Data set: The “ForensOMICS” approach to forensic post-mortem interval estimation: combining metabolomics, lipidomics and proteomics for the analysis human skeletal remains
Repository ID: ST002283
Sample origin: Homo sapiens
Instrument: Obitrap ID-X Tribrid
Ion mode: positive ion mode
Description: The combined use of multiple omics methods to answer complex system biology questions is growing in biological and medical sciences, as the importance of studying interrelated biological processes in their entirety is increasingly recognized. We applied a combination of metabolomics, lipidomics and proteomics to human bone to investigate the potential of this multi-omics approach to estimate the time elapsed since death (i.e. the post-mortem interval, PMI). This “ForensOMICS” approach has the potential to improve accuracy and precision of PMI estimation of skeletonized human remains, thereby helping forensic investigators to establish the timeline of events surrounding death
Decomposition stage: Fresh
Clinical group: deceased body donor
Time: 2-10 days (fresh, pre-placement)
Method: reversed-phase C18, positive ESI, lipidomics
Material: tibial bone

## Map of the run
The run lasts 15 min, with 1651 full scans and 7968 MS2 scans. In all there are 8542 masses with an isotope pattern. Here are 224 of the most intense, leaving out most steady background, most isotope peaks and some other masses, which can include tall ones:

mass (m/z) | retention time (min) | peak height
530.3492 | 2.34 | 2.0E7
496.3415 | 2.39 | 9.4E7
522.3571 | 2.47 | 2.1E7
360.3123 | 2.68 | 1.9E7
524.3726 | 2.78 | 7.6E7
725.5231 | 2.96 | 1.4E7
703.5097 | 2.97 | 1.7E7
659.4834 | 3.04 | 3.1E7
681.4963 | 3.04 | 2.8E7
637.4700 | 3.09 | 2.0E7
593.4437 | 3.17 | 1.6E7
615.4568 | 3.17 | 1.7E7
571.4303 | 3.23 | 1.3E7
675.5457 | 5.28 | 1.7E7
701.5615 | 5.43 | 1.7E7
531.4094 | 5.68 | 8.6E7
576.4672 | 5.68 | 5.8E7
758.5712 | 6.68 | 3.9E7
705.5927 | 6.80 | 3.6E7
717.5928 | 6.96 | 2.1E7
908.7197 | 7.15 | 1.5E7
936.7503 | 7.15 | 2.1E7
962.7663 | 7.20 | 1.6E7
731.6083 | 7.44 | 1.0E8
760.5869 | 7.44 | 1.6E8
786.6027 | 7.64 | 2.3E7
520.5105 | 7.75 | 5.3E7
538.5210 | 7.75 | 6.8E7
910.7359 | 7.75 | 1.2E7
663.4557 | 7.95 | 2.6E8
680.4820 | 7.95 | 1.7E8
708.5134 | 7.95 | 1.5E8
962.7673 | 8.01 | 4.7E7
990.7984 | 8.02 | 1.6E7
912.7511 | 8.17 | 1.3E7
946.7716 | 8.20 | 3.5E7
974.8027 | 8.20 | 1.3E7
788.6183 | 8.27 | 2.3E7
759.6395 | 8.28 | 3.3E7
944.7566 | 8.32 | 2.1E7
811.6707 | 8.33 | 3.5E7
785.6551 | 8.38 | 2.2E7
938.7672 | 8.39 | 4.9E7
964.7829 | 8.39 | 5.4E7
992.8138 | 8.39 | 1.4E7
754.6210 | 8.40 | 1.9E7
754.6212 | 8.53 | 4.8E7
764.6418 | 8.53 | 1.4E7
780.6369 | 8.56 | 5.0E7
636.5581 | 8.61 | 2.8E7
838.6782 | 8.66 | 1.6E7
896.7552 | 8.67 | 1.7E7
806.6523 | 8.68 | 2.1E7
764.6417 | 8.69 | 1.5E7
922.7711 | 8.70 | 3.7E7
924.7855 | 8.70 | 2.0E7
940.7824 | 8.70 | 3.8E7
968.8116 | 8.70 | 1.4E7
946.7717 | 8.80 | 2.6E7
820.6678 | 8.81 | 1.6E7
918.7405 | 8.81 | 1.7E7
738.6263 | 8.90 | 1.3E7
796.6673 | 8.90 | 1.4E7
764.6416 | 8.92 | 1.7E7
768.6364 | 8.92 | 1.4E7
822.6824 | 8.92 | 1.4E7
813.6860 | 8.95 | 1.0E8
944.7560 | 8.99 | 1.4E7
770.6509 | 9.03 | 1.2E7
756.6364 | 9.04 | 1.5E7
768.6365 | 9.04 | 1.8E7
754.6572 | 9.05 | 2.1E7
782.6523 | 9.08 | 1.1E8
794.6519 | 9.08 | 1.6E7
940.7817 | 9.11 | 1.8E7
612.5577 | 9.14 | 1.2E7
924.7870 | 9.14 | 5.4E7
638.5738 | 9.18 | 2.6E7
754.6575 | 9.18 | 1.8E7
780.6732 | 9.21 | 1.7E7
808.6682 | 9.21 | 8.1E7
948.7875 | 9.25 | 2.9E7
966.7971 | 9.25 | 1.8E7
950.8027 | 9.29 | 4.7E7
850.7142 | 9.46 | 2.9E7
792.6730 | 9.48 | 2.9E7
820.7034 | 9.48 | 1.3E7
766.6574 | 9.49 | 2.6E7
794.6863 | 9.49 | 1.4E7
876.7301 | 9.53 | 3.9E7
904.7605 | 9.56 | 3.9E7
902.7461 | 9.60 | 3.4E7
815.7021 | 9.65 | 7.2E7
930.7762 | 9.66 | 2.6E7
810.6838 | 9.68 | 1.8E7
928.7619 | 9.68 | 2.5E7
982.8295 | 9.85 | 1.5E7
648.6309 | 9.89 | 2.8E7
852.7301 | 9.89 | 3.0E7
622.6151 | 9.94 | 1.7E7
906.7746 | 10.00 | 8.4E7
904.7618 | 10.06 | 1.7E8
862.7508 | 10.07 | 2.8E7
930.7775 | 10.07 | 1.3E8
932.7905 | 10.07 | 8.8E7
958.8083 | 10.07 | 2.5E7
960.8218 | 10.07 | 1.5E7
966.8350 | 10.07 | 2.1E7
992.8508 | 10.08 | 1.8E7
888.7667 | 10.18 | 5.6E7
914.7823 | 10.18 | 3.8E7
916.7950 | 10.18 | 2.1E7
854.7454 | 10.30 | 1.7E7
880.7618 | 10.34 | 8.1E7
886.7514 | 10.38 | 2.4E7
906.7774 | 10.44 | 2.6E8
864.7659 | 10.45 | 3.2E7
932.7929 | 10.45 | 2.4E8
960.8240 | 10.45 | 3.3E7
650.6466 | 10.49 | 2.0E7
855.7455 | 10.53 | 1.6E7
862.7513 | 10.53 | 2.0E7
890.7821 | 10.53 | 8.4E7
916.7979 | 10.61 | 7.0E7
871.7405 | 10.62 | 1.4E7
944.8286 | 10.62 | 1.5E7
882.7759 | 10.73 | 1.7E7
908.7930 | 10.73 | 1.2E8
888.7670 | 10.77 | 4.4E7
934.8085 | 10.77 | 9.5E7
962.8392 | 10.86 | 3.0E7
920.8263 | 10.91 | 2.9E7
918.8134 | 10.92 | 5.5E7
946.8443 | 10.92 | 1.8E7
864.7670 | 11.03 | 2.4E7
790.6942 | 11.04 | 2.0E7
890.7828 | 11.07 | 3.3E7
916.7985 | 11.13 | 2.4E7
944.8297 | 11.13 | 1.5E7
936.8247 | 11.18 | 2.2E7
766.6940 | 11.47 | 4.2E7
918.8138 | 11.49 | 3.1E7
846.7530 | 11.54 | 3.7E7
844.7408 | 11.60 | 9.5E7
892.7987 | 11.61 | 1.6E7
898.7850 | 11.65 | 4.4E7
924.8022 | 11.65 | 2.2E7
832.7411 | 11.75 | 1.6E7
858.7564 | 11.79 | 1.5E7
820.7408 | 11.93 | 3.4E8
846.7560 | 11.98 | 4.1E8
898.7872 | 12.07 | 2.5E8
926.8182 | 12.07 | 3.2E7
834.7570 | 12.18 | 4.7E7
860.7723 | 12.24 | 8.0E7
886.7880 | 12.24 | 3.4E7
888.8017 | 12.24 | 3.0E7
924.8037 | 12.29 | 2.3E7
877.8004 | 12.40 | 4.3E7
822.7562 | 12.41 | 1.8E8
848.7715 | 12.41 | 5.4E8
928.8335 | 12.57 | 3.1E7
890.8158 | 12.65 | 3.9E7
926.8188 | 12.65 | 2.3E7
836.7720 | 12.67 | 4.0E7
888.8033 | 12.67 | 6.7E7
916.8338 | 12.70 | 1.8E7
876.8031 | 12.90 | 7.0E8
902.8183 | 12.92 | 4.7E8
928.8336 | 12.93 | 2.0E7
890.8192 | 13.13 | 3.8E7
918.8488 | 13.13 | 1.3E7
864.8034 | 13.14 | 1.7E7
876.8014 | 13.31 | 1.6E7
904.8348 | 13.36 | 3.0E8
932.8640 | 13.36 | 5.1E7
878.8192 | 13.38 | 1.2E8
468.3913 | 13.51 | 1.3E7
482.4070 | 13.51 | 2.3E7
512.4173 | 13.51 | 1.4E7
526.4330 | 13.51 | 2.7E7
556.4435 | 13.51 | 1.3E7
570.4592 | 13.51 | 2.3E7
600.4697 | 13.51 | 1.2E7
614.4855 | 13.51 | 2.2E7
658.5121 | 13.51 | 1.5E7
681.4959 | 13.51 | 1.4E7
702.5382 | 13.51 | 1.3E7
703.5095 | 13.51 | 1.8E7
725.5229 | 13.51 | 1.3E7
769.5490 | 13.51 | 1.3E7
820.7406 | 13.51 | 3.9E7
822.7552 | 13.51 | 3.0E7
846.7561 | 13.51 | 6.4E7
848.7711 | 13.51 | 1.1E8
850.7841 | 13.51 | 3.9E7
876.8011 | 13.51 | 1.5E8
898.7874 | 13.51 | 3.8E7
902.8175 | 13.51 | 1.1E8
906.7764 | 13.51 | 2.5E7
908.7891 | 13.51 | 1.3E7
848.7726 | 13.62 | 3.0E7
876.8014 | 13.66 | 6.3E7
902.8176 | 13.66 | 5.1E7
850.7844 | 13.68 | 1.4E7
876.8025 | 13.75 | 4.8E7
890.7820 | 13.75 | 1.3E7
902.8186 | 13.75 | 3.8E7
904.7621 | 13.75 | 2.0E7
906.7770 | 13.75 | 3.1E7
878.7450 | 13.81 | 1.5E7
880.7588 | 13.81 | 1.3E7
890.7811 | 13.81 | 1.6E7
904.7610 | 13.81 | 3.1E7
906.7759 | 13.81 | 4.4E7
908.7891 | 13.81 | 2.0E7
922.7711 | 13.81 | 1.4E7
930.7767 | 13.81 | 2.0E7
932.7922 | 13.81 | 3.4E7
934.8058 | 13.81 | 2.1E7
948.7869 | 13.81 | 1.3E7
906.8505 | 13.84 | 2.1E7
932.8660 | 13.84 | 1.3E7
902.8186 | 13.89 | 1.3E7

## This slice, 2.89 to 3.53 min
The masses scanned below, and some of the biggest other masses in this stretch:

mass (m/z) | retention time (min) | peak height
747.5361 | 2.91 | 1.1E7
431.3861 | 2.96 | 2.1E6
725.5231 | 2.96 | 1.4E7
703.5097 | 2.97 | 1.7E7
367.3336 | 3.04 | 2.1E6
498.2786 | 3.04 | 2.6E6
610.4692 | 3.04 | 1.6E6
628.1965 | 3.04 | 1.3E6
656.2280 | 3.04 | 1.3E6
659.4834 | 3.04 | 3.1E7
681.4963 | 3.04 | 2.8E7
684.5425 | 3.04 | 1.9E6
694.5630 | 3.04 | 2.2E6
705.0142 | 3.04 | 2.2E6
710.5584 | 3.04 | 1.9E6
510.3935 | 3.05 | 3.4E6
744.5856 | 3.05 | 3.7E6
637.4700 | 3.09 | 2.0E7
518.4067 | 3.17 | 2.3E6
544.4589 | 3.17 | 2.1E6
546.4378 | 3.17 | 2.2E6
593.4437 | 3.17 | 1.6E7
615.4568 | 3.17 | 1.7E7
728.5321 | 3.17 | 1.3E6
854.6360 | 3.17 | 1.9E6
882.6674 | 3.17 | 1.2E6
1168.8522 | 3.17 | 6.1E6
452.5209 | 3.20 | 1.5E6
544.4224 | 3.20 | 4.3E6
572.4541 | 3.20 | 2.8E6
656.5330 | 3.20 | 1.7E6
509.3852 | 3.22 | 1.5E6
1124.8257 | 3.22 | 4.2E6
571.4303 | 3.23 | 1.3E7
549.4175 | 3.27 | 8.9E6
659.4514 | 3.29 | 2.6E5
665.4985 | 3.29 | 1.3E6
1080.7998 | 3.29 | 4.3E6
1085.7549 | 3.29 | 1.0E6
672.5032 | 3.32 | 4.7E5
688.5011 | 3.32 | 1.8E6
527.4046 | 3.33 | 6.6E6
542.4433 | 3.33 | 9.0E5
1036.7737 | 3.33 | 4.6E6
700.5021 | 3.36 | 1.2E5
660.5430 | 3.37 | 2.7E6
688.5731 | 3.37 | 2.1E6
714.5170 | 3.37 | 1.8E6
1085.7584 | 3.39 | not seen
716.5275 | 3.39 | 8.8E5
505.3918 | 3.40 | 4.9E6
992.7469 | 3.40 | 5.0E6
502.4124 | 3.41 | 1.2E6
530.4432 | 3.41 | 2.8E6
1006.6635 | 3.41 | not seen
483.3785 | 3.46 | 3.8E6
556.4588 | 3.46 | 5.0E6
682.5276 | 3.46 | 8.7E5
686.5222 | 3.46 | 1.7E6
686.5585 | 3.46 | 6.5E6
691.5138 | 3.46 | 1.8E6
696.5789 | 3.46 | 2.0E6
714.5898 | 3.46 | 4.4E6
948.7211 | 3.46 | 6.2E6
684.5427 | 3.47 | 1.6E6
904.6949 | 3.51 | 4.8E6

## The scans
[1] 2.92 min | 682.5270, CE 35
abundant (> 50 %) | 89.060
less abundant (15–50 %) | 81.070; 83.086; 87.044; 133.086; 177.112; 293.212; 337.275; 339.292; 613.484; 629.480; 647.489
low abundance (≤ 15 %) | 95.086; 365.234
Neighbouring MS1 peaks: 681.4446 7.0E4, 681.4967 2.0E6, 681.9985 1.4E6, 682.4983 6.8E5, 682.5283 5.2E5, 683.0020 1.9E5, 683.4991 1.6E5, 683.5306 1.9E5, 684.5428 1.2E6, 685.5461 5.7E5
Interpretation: Candidate ion formulas, none certain: C39H72NO8+ 0.91. Top candidate: [M+H]+ of C39H71NO8. Assuming C39H72NO8+: fragment formulas: 647.489 C39H67O7+, 629.480 C39H65O6+, 365.234 C21H33O5+, 337.275 C21H37O3+, 293.212 C18H29O3+, 95.086 C7H11+, 87.044 C4H7O2+, 83.086 C6H11+, 81.070 C6H9+. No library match. The spectrum may be mixed.

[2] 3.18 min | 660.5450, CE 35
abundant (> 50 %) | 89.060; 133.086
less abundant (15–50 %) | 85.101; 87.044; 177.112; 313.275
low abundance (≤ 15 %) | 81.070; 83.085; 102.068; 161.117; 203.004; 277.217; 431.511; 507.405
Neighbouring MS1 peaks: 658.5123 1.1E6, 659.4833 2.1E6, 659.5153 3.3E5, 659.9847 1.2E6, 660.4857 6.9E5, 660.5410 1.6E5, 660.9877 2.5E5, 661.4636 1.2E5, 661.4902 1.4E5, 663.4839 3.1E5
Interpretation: Likely formula C37H70O8 ([M+NH4]+, ion C37H74NO8+). Another ion of the same compound would help confirm this. The spectrum may be mixed.
Annotated peaks:
81.070 = C6H9+
83.085 = C6H11+
85.101 = C6H13+
87.044 = C4H7O2+
161.117 = C8H17O3+
277.217 = C18H29O2+
313.275 = C19H37O3+

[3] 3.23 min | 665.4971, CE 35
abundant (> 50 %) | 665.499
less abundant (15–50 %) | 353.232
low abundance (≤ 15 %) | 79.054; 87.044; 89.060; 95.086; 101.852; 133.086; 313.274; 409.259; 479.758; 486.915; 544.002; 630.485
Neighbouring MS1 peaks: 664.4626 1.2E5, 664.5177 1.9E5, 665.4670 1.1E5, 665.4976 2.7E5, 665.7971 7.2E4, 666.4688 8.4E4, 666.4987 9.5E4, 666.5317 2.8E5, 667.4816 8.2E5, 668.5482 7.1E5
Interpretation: Likely formula C37H70O8 ([M+Na]+, ion C37H70NaO8+).
Annotated peaks:
79.054 = C6H7+
87.044 = C4H7O2+
95.086 = C7H11+
313.274 = C19H37O3+
353.232 = C20H33O5+
665.499 = C37H70NaO8+ precursor

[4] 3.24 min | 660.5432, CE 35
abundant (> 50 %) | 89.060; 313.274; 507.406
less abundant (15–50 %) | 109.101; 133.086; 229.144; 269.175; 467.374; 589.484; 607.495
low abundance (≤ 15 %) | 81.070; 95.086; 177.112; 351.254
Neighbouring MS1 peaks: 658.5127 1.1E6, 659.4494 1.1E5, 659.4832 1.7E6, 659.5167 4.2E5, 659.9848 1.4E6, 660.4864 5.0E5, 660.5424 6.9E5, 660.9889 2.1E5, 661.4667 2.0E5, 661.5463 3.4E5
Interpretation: Likely formula C37H70O8 ([M+NH4]+, ion C37H74NO8+). Another ion of the same compound would help confirm this. The spectrum may be mixed.
Annotated peaks:
81.070 = C6H9+
95.086 = C7H11+
109.101 = C8H13+
229.144 = C12H21O4+
269.175 = C15H25O4+
313.274 = C19H37O3+
351.254 = C21H35O4+
589.484 = C37H65O5+
607.495 = C37H67O6+

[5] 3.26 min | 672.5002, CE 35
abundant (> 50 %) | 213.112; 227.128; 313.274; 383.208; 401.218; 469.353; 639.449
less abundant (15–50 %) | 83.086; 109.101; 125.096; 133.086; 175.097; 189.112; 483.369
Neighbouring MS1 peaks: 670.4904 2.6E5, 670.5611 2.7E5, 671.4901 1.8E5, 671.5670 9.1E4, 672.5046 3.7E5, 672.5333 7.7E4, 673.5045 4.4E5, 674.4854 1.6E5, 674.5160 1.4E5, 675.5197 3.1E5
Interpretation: Small ions: 133.086 C6H13O3+, 125.096 C8H13O+, 109.101 C8H13+, 83.086 C6H11+. Often a marker: 133.086 (polyethylene glycol unit); isomers are possible. Formula: undetermined. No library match.

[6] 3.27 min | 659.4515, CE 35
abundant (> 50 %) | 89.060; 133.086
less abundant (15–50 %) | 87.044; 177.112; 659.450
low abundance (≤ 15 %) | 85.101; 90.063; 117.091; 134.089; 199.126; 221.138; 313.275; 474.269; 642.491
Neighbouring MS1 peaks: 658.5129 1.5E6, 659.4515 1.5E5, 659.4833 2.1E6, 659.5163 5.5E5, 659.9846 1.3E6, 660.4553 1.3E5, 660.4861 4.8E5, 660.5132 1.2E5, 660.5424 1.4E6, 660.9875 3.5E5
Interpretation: Small ions: 133.086 C6H13O3+, 117.091 C6H13O2+, 89.060 C4H9O2+, 87.044 C4H7O2+, 85.101 C6H13+. Often a marker: 133.086 (polyethylene glycol unit), 89.060 (polyethylene glycol unit); isomers are possible. Formula: undetermined. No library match. The spectrum may be mixed.

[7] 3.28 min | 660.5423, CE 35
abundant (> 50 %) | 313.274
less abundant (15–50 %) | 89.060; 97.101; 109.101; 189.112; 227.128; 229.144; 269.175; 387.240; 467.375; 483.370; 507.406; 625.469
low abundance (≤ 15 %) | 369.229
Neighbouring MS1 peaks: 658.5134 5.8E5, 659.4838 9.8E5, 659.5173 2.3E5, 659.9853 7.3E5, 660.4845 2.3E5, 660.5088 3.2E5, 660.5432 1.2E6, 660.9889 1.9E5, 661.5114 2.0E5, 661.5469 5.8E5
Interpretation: Best ion formula, uncertain: C37H74NO8+. The spectrum may be mixed.
Annotated peaks:
97.101 = C7H13+
109.101 = C8H13+
189.112 = C9H17O4+
227.128 = C12H19O4+
229.144 = C12H21O4+
269.175 = C15H25O4+
313.274 = C19H37O3+

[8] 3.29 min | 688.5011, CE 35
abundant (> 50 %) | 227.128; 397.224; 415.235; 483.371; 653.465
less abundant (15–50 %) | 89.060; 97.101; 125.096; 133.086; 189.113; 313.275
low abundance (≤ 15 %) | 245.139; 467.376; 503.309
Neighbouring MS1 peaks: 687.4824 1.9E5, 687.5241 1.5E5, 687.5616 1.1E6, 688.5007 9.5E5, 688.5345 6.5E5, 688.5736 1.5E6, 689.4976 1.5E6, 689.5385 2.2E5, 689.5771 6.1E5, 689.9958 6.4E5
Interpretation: Best ion formula, uncertain: C37H70NO10+. The spectrum may be mixed.
Annotated peaks:
97.101 = C7H13+
125.096 = C8H13O+
189.113 = C9H17O4+
227.128 = C12H19O4+
245.139 = C12H21O5+
313.275 = C19H37O3+
503.309 = C25H45NO9+•
653.465 = C37H65O9+

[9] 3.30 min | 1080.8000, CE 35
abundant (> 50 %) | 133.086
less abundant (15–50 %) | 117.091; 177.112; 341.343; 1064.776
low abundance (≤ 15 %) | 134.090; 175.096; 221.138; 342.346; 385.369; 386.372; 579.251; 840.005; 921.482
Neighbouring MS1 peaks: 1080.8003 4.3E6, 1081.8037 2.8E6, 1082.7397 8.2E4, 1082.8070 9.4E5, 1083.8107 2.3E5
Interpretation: [M+NH4]+ of C54H110O19; a weak lead is CCCCCCCCCCCCCCCCCCOCCOCCOCCOCCOCCOCCOCCOCCOCCOCCOCCOCCOCCOCCOCCOCCOCCOCCO or something close to it. This scan alone may not settle the call.
Chance of each structure for C54H110O19 [M+NH4]+:
CCCCCCCCCCCCCCCCCCOCCOCCOCCOCCOCCOCCOCCOCCOCCOCCOCCOCCOCCOCCOCCOCCOCCOCCO 0.36
none of these 0.64
Annotated peaks:
117.091 = C6H13O2+
133.086 = C6H13O3+
175.096 = C8H15O4+
177.112 = C8H17O4+
221.138 = C10H21O5+
341.343 = C22H45O2+
385.369 = C24H49O3+

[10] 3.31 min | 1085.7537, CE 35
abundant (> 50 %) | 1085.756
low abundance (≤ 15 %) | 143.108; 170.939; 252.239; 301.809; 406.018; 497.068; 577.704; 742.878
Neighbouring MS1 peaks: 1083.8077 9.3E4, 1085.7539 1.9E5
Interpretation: Comes out with scan 9, and the two masses fit one molecule, C54H110O19, as [M+NH4]+ there and [M+Na]+ here. So this ion is probably C54H110NaO19+.

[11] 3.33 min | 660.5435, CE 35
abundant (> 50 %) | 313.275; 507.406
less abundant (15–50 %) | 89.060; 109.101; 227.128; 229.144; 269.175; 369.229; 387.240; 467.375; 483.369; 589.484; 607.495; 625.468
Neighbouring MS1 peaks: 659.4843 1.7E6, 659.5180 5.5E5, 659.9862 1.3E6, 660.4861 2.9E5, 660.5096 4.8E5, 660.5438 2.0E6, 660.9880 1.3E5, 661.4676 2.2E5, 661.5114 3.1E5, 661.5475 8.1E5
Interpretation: Best ion formula, uncertain: C37H74NO8+. The spectrum may be mixed.
Annotated peaks:
109.101 = C8H13+
227.128 = C12H19O4+
229.144 = C12H21O4+
269.175 = C15H25O4+
313.275 = C19H37O3+
589.484 = C37H65O5+
607.495 = C37H67O6+

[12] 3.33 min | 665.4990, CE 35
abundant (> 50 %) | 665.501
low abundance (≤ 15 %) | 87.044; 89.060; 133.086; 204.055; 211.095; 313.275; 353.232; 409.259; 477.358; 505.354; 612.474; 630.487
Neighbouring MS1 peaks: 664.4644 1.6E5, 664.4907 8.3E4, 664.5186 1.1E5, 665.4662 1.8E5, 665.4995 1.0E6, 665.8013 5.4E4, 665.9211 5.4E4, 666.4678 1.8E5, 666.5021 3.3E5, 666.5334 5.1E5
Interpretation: Small ions: 133.086 C6H13O3+, 89.060 C4H9O2+, 87.044 C4H7O2+. Often a marker: 133.086 (polyethylene glycol unit), 89.060 (polyethylene glycol unit); isomers are possible. Formula: undetermined. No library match.

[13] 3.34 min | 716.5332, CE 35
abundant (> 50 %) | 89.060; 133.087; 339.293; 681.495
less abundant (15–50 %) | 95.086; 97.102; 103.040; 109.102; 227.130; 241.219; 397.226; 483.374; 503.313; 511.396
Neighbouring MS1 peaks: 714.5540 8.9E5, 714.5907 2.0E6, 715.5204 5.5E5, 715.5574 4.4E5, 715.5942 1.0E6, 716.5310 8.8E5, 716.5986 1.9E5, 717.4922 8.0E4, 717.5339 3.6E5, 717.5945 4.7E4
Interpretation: Neutral losses: H2O + NH3 to 681.495. Small ions: 103.040 C4H7O3+, 97.102 C7H13+, 95.086 C7H11+. Formula: undetermined. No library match.

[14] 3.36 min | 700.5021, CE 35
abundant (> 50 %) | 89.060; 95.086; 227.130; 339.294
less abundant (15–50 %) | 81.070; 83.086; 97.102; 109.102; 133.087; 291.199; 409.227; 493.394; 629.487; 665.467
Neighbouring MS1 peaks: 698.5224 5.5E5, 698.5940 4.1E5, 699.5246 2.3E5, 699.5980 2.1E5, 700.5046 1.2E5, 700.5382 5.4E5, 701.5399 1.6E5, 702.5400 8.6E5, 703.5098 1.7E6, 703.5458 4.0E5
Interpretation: Small ions: 95.086 C7H11+, 89.060 C4H9O2+, 83.086 C6H11+, 81.070 C6H9+. Often a marker: 89.060 (polyethylene glycol unit); isomers are possible. Formula: undetermined. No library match. The spectrum may be mixed.

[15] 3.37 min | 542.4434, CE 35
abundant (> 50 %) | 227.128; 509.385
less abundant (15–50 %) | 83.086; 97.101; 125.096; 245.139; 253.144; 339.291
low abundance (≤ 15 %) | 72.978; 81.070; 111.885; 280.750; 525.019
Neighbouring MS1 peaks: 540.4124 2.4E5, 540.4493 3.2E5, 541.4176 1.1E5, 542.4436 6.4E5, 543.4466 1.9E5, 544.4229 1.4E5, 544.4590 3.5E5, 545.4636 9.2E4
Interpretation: Candidate ion formulas, none certain: C31H60NO6+ 0.69. Assuming C31H60NO6+: fragment formulas: 339.291 C21H39O3+, 253.144 C14H21O4+, 245.139 C12H21O5+, 227.128 C12H19O4+, 125.096 C8H13O+, 97.101 C7H13+, 83.086 C6H11+, 81.070 C6H9+. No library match.

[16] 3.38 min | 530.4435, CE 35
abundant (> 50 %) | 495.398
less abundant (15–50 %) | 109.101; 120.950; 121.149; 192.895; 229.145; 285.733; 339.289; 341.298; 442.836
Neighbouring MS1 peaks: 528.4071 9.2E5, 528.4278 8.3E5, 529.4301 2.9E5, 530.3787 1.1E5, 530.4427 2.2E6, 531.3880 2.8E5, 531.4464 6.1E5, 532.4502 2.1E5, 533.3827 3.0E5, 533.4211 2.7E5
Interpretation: Best ion formula, uncertain: C30H60NO6+. This scan alone may not settle the call. Some main peaks are unassigned, so the spectrum may be mixed.

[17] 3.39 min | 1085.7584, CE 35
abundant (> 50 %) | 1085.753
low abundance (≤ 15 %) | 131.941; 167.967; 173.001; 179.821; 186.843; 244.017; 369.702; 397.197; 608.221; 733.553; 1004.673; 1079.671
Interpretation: Best ion formula, uncertain: C54H110NaO19+. Another ion of the same compound would help confirm this.

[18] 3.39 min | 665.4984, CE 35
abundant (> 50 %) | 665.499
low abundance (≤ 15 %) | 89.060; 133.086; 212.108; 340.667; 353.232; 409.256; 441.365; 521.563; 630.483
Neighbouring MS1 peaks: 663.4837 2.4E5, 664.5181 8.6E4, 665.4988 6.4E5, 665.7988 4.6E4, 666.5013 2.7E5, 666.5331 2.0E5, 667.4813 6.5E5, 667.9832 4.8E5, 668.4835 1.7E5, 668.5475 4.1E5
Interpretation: Likely formula C37H70O8 ([M+Na]+, ion C37H70NaO8+). This scan alone may not settle the call.
Annotated peaks:
353.232 = C20H33O5+
409.256 = C21H38NaO6+
665.499 = C37H70NaO8+ precursor

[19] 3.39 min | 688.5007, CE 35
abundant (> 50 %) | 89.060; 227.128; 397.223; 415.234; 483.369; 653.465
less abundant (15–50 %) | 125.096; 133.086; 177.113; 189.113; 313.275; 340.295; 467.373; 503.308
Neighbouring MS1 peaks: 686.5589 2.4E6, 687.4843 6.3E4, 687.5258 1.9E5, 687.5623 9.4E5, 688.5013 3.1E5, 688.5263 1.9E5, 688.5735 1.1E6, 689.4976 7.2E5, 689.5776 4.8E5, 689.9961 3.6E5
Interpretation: Small ions: 133.086 C6H13O3+, 125.096 C8H13O+, 89.060 C4H9O2+. Often a marker: 133.086 (polyethylene glycol unit), 89.060 (polyethylene glycol unit); isomers are possible. Formula: undetermined. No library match. The spectrum may be mixed.

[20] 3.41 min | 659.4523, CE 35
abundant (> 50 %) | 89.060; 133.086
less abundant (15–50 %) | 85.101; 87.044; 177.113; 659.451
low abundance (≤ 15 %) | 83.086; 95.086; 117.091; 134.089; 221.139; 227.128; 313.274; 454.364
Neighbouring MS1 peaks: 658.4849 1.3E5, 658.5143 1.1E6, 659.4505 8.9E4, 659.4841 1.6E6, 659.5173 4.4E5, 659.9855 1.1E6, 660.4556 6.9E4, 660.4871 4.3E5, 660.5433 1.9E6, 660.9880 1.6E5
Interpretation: Best ion formula, uncertain: C39H63O8+. This spectrum alone may not be enough to confirm it. The spectrum may be mixed.
Chance of each structure for C39H62O8 [M+H]+:
C=CC=CCCC1OC2CCC3(C)OC4C(O)CC5(C)OC(CCC=C(C)C(C)=CCO)C(C)CC5OC4CC3OC2CCC1(C)O 0.26
none of these 0.74
Annotated peaks:
83.086 = C6H11+
85.101 = C6H13+
87.044 = C4H7O2+
95.086 = C7H11+
117.091 = C6H13O2+
227.128 = C12H19O4+
313.274 = C19H37O3+
659.451 = C39H63O8+ precursor

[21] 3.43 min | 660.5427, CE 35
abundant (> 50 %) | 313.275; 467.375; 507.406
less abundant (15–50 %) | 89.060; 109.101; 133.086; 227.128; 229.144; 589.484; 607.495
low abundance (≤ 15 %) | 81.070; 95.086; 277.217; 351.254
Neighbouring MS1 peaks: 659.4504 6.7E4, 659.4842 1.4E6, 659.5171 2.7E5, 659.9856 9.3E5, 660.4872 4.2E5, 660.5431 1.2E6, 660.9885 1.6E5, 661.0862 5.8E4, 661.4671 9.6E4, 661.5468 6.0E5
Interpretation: Best ion formula, uncertain: C37H74NO8+. The spectrum may be mixed.
Annotated peaks:
81.070 = C6H9+
95.086 = C7H11+
109.101 = C8H13+
227.128 = C12H19O4+
229.144 = C12H21O4+
277.217 = C18H29O2+
313.275 = C19H37O3+
351.254 = C21H35O4+
589.484 = C37H65O5+
607.495 = C37H67O6+

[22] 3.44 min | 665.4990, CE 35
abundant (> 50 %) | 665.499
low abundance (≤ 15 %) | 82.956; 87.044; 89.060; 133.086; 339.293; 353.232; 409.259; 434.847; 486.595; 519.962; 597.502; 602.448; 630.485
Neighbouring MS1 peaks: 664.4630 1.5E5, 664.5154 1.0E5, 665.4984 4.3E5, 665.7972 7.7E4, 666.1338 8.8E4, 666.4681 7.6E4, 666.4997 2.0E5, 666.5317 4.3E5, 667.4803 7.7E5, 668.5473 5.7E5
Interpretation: Likely formula C37H70O8 ([M+Na]+, ion C37H70NaO8+). This scan alone may not settle the call.
Annotated peaks:
87.044 = C4H7O2+
665.499 = C37H70NaO8+ precursor

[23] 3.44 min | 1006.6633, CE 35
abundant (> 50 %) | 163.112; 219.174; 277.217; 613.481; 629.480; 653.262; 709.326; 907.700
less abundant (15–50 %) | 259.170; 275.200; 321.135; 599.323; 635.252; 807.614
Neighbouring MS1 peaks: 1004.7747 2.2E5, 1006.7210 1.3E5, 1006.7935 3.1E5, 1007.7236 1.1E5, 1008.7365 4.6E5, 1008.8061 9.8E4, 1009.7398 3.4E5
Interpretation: Small ions: 163.112 C11H15O+. Formula: undetermined. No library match.

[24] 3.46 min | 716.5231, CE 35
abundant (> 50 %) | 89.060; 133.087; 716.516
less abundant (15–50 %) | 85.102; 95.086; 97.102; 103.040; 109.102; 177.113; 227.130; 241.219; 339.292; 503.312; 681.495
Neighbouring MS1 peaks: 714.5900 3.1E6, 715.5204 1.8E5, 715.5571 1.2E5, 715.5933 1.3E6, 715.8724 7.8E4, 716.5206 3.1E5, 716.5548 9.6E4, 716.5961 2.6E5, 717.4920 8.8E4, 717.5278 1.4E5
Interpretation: Small ions: 103.040 C4H7O3+, 97.102 C7H13+, 89.060 C4H9O2+, 85.102 C6H13+. Often a marker: 89.060 (polyethylene glycol unit); isomers are possible. Formula: undetermined. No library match. The spectrum may be mixed.

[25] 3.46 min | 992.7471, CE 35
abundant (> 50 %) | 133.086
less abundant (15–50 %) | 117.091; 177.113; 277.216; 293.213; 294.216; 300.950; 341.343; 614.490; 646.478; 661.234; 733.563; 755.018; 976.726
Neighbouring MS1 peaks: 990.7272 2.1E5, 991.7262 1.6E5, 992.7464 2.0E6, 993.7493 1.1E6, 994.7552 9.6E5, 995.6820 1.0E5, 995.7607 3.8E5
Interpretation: [M+NH4]+ of C50H102O17; a weak lead is CCCCCCCCCCCCCCCCCCOCCOCCOCCOCCOCCOCCOCCOCCOCCOCCOCCOCCOCCOCCOCCOCCO or something close to it. This scan alone may not settle the call.
Chance of each structure for C50H102O17 [M+NH4]+:
CCCCCCCCCCCCCCCCCCOCCOCCOCCOCCOCCOCCOCCOCCOCCOCCOCCOCCOCCOCCOCCOCCO 0.36
CC(C)CCCCCCCCCCCCCCCOCCOCCOCCOCCOCCOCCOCCOCCOCCOCCOCCOCCOCCOCCOCCOCCO 0.04
none of these 0.60
Annotated peaks:
117.091 = C6H13O2+
133.086 = C6H13O3+
177.113 = C8H17O4+
277.216 = C18H29O2+
293.213 = C18H29O3+

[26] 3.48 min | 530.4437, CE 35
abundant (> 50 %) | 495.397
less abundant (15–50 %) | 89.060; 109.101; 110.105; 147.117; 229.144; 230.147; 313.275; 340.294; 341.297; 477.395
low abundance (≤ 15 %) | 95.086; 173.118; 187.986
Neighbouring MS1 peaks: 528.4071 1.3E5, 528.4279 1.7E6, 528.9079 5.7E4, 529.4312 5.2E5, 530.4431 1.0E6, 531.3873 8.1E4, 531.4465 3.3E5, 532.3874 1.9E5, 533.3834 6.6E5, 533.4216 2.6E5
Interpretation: Best ion formula, uncertain: C30H60NO6+.

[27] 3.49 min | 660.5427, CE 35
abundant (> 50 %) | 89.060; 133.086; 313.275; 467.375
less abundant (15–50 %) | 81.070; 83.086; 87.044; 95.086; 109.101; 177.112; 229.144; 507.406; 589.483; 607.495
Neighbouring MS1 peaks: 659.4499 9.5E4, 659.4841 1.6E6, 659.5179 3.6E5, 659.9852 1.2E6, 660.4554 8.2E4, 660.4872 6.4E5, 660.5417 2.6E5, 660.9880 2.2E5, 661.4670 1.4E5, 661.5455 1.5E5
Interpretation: Best ion formula, uncertain: C37H74NO8+. The spectrum may be mixed.
Annotated peaks:
81.070 = C6H9+
83.086 = C6H11+
87.044 = C4H7O2+
95.086 = C7H11+
109.101 = C8H13+
229.144 = C12H21O4+
313.275 = C19H37O3+
589.483 = C37H65O5+
607.495 = C37H67O6+

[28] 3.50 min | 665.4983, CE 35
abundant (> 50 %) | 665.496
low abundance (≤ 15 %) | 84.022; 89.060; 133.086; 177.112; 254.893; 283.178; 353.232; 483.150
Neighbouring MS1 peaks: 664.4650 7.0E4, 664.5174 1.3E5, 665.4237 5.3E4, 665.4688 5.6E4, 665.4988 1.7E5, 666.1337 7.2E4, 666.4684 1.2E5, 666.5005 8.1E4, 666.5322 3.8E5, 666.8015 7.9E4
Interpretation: Best ion formula, uncertain: C37H70NaO8+. The spectrum may be mixed.

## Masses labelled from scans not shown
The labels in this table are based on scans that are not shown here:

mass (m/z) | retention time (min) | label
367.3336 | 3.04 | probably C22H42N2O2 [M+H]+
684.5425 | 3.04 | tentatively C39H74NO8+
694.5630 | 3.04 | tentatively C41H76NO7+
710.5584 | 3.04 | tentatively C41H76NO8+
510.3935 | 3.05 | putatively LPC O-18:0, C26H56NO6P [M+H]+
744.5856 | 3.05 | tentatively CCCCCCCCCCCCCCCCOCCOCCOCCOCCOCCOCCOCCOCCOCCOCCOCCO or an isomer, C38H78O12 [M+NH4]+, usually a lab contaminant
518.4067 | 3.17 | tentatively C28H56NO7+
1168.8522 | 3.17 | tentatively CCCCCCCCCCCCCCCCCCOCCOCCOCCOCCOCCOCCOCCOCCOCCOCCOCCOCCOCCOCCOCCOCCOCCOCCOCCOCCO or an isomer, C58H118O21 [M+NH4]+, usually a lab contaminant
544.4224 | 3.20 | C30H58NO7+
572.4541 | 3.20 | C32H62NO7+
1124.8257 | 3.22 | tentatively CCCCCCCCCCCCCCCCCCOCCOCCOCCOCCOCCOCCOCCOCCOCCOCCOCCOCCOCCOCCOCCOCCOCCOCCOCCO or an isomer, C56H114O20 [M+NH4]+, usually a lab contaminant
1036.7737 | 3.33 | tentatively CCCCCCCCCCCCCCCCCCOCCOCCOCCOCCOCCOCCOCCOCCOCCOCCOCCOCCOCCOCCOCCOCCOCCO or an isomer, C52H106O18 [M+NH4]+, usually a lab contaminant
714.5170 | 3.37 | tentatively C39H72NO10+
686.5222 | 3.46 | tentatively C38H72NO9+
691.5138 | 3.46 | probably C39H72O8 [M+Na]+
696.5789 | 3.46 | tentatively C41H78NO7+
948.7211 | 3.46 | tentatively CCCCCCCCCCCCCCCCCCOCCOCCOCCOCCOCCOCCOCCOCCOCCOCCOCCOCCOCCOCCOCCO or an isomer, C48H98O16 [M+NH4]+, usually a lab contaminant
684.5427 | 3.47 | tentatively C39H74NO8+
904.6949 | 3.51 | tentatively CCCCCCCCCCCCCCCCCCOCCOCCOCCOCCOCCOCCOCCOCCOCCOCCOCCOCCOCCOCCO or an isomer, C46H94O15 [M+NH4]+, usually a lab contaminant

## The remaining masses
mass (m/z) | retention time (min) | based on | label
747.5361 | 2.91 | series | probably an ethoxylated polymer, in a series with steps of C2H4O
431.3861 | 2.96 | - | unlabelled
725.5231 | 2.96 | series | probably an ethoxylated polymer, in a series with steps of C2H4O
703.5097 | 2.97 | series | probably an ethoxylated polymer, in a series with steps of C2H4O
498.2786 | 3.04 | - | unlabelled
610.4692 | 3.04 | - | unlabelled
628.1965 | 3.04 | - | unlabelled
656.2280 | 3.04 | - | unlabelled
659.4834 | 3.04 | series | probably an ethoxylated polymer, in a series with steps of C2H4O
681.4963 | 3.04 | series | probably an ethoxylated polymer, in a series with steps of C2H4O
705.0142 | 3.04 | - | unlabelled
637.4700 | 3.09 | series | probably an ethoxylated polymer, in a series with steps of C2H4O
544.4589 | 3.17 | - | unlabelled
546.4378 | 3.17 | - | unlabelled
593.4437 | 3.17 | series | probably an ethoxylated polymer, in a series with steps of C2H4O
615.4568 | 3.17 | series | probably an ethoxylated polymer, in a series with steps of C2H4O
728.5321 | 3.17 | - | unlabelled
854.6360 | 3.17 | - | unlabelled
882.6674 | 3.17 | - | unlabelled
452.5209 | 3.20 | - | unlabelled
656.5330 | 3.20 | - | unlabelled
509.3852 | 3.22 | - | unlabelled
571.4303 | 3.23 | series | probably an ethoxylated polymer, in a series with steps of C2H4O
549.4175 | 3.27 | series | probably an ethoxylated polymer, in a series with steps of C2H4O
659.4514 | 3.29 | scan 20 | tentatively C39H63O8+ (the spectrum may be mixed)
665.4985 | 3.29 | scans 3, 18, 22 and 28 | probably C37H70O8 [M+Na]+
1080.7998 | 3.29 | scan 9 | tentatively CCCCCCCCCCCCCCCCCCOCCOCCOCCOCCOCCOCCOCCOCCOCCOCCOCCOCCOCCOCCOCCOCCOCCOCCO or an isomer, C54H110O19 [M+NH4]+, usually a lab contaminant
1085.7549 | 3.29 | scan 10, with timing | probably [M+Na]+ of the molecule that gives 1080.7998 (C54H110O19), usually a lab contaminant
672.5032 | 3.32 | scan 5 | unlabelled
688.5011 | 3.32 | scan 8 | tentatively C37H70NO10+ (the spectrum may be mixed)
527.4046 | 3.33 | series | probably an ethoxylated polymer, in a series with steps of C2H4O
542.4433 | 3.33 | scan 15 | unlabelled
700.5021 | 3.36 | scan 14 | unlabelled
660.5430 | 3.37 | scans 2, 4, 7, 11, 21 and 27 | probably C37H70O8 [M+NH4]+ (the spectrum may be mixed)
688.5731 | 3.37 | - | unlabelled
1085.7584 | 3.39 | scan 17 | tentatively C54H110NaO19+ (not in the survey scan, so doubtful)
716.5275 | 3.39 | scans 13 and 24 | unlabelled
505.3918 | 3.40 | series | probably an ethoxylated polymer, in a series with steps of C2H4O
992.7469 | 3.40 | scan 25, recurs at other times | tentatively CCCCCCCCCCCCCCCCCCOCCOCCOCCOCCOCCOCCOCCOCCOCCOCCOCCOCCOCCOCCOCCOCCO or an isomer, C50H102O17 [M+NH4]+, usually a lab contaminant (perhaps background, or a peak's tail)
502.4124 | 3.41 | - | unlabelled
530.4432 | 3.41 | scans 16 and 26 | tentatively C30H60NO6+ (the spectrum may be mixed)
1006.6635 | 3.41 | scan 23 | unlabelled
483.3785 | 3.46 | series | probably an ethoxylated polymer, in a series with steps of C2H4O
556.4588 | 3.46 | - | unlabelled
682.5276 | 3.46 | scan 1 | unlabelled
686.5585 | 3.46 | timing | probably [M+NH4]+ of the molecule that gives 691.5138 (C39H72O8)
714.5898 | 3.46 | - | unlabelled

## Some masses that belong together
- At 3.29 min, 2 masses probably come from one molecule, tentatively CCCCCCCCCCCCCCCCCCOCCOCCOCCOCCOCCOCCOCCOCCOCCOCCOCCOCCOCCOCCOCCOCCOCCOCCO or an isomer (C54H110O19), usually a lab contaminant: 1080.7998 [M+NH4]+ and 1085.7549 [M+Na]+.
- At 3.46 min, 2 masses probably come from one molecule, C39H72O8: 691.5138 [M+Na]+ and 686.5585 [M+NH4]+.